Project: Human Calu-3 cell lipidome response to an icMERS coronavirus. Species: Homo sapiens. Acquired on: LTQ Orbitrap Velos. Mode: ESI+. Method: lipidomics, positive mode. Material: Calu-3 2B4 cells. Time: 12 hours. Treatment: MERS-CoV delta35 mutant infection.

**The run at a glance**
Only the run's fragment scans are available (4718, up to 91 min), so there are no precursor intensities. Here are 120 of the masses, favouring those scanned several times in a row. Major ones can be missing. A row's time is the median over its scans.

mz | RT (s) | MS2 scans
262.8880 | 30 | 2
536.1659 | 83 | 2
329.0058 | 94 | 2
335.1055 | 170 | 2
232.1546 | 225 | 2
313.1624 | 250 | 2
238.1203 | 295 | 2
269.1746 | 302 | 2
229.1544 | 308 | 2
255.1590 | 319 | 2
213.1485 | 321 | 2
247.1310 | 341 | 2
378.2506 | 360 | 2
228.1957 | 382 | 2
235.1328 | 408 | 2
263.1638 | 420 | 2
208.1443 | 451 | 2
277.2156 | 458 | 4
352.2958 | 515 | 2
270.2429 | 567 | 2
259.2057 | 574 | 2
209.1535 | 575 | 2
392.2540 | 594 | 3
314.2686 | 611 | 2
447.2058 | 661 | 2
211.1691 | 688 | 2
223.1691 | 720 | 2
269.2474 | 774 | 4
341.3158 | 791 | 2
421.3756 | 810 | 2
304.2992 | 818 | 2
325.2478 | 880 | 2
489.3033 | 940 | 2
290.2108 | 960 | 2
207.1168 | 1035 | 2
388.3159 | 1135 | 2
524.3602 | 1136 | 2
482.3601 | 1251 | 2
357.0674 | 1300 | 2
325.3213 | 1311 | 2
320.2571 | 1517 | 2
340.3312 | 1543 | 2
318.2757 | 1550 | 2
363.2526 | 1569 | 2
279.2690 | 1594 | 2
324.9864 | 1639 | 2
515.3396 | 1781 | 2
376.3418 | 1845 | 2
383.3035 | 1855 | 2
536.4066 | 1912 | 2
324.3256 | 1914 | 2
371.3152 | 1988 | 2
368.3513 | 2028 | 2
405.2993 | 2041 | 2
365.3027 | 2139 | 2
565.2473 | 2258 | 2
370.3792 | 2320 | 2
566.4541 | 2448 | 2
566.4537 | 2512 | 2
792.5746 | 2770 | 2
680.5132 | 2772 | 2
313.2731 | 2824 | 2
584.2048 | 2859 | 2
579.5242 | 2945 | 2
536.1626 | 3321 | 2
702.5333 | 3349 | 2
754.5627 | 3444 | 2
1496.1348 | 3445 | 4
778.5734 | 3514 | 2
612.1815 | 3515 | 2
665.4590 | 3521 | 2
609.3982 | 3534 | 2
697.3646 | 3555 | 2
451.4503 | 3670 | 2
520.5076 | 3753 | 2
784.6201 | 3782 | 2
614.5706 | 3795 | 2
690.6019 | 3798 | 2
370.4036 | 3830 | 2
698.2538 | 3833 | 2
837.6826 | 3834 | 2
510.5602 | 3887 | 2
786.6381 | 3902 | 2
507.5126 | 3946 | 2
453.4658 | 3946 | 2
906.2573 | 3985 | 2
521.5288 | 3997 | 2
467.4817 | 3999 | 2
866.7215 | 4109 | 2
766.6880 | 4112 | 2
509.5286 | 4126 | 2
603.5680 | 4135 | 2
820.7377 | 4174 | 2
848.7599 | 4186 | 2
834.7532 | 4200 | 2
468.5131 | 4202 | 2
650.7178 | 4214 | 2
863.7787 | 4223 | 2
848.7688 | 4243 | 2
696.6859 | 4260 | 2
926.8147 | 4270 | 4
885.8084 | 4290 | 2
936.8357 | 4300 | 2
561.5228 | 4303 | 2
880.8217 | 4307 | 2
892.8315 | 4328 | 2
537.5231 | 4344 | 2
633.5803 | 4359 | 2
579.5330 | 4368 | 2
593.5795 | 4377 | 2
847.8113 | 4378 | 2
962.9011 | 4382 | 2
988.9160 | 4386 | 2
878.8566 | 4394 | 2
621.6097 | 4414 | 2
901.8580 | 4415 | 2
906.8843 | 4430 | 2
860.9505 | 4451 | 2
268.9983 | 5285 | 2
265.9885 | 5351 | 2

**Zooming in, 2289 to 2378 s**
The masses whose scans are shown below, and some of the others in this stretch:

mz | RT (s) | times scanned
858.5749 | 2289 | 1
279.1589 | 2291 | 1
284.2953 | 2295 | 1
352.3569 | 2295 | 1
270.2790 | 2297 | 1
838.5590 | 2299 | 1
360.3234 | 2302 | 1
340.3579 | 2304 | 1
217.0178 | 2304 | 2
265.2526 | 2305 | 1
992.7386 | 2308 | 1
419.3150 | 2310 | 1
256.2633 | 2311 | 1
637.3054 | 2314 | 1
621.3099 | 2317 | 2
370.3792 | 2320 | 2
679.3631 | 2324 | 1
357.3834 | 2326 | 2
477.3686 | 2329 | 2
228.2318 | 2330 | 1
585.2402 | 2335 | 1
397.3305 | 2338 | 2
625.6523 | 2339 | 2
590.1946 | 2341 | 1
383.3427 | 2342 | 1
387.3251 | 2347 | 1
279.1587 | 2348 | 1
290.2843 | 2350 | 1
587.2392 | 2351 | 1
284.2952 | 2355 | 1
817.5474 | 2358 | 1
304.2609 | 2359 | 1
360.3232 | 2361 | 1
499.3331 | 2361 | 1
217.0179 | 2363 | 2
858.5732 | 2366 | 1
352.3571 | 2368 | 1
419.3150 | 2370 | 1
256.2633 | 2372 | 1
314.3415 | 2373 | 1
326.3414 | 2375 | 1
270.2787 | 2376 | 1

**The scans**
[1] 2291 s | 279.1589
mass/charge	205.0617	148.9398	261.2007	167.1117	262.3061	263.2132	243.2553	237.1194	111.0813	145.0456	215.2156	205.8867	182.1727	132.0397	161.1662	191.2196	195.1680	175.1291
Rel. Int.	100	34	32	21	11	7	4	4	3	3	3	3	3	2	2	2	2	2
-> Composition C16H23O4+; not identified further. A better scan would help confirm this. Much of the strong signal is not assigned to this ion.

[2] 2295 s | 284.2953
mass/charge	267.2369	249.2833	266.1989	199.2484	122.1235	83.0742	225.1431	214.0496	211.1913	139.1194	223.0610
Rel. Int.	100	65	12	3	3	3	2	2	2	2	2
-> Ion formula probably C18H38NO+. A better scan would help confirm this. Much of the strong signal is not assigned to this ion.

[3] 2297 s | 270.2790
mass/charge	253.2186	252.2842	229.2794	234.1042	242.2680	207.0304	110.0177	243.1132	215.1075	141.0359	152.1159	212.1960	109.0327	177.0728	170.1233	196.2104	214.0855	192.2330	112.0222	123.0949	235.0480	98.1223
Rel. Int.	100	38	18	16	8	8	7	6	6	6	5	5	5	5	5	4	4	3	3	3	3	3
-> Composition C17H36NO+; not identified further. A better scan would help confirm this. Much of the strong signal is not assigned to this ion.

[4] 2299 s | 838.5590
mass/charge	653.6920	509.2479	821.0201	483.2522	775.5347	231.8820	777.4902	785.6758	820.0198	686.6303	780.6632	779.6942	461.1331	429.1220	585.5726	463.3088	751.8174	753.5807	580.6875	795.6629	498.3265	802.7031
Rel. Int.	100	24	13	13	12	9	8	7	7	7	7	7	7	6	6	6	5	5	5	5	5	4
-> Ion formula probably C46H81NO10P+. Much of the strong signal is not assigned to this ion.

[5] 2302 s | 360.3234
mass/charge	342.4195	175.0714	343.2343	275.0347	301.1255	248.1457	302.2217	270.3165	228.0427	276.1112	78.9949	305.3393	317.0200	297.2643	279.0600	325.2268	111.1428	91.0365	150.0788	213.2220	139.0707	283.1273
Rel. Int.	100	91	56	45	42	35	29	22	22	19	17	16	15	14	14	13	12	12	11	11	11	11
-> Ion formula probably C22H43NNaO+. Another ion of the same compound would help confirm this. Much of the strong signal is not assigned to this ion.

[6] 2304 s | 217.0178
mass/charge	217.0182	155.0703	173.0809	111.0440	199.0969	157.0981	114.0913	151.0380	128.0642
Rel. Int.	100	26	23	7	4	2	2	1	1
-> Fragments with one fitting formula: 111.0440 C6H7O2+.

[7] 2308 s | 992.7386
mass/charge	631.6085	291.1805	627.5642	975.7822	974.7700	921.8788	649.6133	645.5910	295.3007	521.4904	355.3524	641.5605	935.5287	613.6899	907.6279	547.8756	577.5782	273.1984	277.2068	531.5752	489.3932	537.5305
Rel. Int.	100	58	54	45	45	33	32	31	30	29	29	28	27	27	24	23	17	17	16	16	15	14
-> Ion formula probably C57H102NO12+. A better scan would help confirm this.

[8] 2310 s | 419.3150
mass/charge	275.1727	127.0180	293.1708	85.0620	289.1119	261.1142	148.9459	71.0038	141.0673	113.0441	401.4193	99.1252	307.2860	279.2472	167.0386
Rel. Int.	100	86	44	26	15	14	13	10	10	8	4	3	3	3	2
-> Ion formula probably C26H43O4+. A better scan would help confirm this. Much of the strong signal is not assigned to this ion.

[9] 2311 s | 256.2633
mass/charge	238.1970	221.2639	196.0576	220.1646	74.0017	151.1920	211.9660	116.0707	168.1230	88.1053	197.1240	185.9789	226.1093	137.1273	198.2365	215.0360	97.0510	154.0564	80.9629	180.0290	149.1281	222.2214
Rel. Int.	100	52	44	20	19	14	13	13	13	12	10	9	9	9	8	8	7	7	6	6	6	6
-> Ion formula probably C16H34NO+.

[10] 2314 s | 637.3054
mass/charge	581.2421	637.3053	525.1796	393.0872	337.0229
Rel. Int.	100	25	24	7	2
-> Tentative formulas, best first: C29H49O15+ 0.80. Top candidate: [M+H]+ of C29H48O15. Assuming C29H49O15+: assigned product ions: 581.2421 C25H41O15+, 525.1796 C21H33O15+, 393.0872 C11H21O15+. Losses from the precursor: C4H8 to 581.2421.

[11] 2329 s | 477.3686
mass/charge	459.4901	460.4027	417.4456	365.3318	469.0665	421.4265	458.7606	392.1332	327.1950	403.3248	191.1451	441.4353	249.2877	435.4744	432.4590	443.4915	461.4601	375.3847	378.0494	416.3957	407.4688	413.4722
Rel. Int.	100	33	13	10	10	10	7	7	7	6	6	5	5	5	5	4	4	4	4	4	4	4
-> Ion formula probably C28H49N2O4+. A better scan would help confirm this. Much of the strong signal is not assigned to this ion.

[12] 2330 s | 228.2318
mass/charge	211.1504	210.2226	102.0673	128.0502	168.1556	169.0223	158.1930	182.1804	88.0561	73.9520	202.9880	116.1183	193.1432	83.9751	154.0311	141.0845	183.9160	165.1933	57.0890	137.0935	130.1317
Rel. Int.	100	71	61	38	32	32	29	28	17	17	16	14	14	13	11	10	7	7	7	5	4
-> Losses from the precursor: H2O to 210.2226.

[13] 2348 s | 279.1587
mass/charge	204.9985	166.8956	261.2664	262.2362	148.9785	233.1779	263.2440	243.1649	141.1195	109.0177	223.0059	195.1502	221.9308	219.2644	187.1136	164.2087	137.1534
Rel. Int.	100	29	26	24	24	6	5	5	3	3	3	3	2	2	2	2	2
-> Composition C16H23O4+; not identified further. A better scan would help confirm this. Much of the strong signal is not assigned to this ion.

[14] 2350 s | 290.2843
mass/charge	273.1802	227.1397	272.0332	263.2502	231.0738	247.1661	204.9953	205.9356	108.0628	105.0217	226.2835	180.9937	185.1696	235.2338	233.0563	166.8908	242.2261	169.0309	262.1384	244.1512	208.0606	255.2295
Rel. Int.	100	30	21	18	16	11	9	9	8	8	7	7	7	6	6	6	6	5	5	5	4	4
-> Ion formula probably C20H36N+. A better scan would help confirm this. Much of the strong signal is not assigned to this ion.

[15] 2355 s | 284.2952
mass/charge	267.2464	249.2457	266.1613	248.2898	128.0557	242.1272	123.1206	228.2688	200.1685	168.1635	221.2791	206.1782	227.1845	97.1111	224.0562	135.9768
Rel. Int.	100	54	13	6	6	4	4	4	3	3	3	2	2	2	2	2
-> Ion formula probably C18H38NO+. A better scan would help confirm this. Much of the strong signal is not assigned to this ion.

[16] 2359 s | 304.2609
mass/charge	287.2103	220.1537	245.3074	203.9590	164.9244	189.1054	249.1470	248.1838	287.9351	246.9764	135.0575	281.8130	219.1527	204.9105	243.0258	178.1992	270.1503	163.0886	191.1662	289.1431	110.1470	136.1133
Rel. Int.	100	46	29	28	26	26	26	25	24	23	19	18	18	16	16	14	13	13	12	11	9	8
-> Ion formula probably C18H35NNaO+. Another ion of the same compound would help confirm this. Much of the strong signal is not assigned to this ion.

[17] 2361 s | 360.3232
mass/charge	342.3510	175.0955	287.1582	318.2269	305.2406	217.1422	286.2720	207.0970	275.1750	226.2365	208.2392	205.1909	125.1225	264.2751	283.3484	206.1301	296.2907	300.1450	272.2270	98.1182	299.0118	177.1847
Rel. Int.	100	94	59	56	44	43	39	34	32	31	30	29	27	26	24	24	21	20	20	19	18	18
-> Composition C22H43NNaO+; not identified further. Another ion of the same compound would help confirm this. Much of the strong signal is not assigned to this ion.

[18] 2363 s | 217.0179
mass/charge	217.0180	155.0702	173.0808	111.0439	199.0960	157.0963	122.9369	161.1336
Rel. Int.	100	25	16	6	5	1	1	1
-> Fragments with one fitting formula: 111.0439 C6H7O2+.

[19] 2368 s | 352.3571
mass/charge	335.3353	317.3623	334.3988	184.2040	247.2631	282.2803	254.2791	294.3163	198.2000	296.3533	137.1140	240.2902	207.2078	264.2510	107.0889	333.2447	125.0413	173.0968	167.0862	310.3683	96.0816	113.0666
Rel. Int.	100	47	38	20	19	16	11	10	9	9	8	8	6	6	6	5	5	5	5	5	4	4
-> Ion formula probably C23H46NO+. A better scan would help confirm this.

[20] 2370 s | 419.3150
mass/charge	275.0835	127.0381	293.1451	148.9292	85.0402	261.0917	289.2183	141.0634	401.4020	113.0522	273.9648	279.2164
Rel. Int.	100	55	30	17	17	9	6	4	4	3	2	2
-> Ion formula probably C26H43O4+. A better scan would help confirm this. Much of the strong signal is not assigned to this ion.

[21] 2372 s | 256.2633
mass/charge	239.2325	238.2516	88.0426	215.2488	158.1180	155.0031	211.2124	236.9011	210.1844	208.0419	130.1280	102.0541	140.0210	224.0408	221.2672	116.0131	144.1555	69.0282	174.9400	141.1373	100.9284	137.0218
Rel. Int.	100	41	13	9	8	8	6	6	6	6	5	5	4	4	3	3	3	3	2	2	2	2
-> Ion formula probably C16H34NO+. Much of the strong signal is not assigned to this ion.

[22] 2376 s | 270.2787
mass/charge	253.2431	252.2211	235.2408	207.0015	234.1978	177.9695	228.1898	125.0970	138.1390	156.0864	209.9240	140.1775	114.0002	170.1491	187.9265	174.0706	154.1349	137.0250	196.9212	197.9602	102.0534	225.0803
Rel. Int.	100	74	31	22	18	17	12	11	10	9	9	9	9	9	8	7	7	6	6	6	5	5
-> Ion formula probably C17H36NO+. Much of the strong signal is not assigned to this ion.

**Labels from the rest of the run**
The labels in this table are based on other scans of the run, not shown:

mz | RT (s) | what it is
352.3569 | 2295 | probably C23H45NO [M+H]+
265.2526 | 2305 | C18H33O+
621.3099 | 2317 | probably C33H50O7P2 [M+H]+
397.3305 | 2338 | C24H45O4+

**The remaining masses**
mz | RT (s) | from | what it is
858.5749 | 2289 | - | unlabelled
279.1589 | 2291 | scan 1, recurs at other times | probably C16H23O4+ (the spectrum may be mixed) (perhaps background, or a peak's tail)
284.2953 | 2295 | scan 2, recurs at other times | tentatively C18H38NO+ (the spectrum may be mixed) (perhaps background, or a peak's tail)
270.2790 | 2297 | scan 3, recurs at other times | probably C17H36NO+ (the spectrum may be mixed) (perhaps background, or a peak's tail)
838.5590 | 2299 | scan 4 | tentatively C46H81NO10P+ (the spectrum may be mixed)
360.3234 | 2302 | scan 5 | tentatively C22H43NNaO+ (the spectrum may be mixed)
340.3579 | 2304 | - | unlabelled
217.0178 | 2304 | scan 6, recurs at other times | unlabelled (perhaps background, or a peak's tail)
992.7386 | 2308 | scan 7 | tentatively C57H102NO12+
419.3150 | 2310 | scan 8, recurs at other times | tentatively C26H43O4+ (the spectrum may be mixed) (perhaps background, or a peak's tail)
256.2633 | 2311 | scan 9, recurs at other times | tentatively C16H34NO+ (perhaps background, or a peak's tail)
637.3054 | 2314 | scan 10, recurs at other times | unlabelled (perhaps background, or a peak's tail)
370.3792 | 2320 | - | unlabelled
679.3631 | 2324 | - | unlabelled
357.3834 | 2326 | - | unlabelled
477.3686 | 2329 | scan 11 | tentatively C28H49N2O4+ (the spectrum may be mixed)
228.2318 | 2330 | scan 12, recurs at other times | unlabelled (perhaps background, or a peak's tail)
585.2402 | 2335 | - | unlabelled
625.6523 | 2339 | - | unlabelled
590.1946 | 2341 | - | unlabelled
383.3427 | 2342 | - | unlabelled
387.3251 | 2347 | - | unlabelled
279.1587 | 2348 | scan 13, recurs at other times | probably C16H23O4+ (the spectrum may be mixed) (perhaps background, or a peak's tail)
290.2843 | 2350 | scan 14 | tentatively C20H36N+ (the spectrum may be mixed)
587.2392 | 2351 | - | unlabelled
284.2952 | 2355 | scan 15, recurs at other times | tentatively C18H38NO+ (the spectrum may be mixed) (perhaps background, or a peak's tail)
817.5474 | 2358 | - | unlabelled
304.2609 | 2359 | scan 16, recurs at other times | tentatively C18H35NNaO+ (the spectrum may be mixed) (perhaps background, or a peak's tail)
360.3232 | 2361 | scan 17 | probably C22H43NNaO+ (the spectrum may be mixed)
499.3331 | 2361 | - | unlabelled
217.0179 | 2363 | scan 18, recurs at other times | unlabelled (perhaps background, or a peak's tail)
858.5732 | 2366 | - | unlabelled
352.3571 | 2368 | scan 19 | tentatively C23H46NO+
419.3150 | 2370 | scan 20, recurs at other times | tentatively C26H43O4+ (the spectrum may be mixed) (perhaps background, or a peak's tail)
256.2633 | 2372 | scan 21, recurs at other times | tentatively C16H34NO+ (the spectrum may be mixed) (perhaps background, or a peak's tail)
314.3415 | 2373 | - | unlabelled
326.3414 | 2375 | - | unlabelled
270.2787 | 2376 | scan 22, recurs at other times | tentatively C17H36NO+ (the spectrum may be mixed) (perhaps background, or a peak's tail)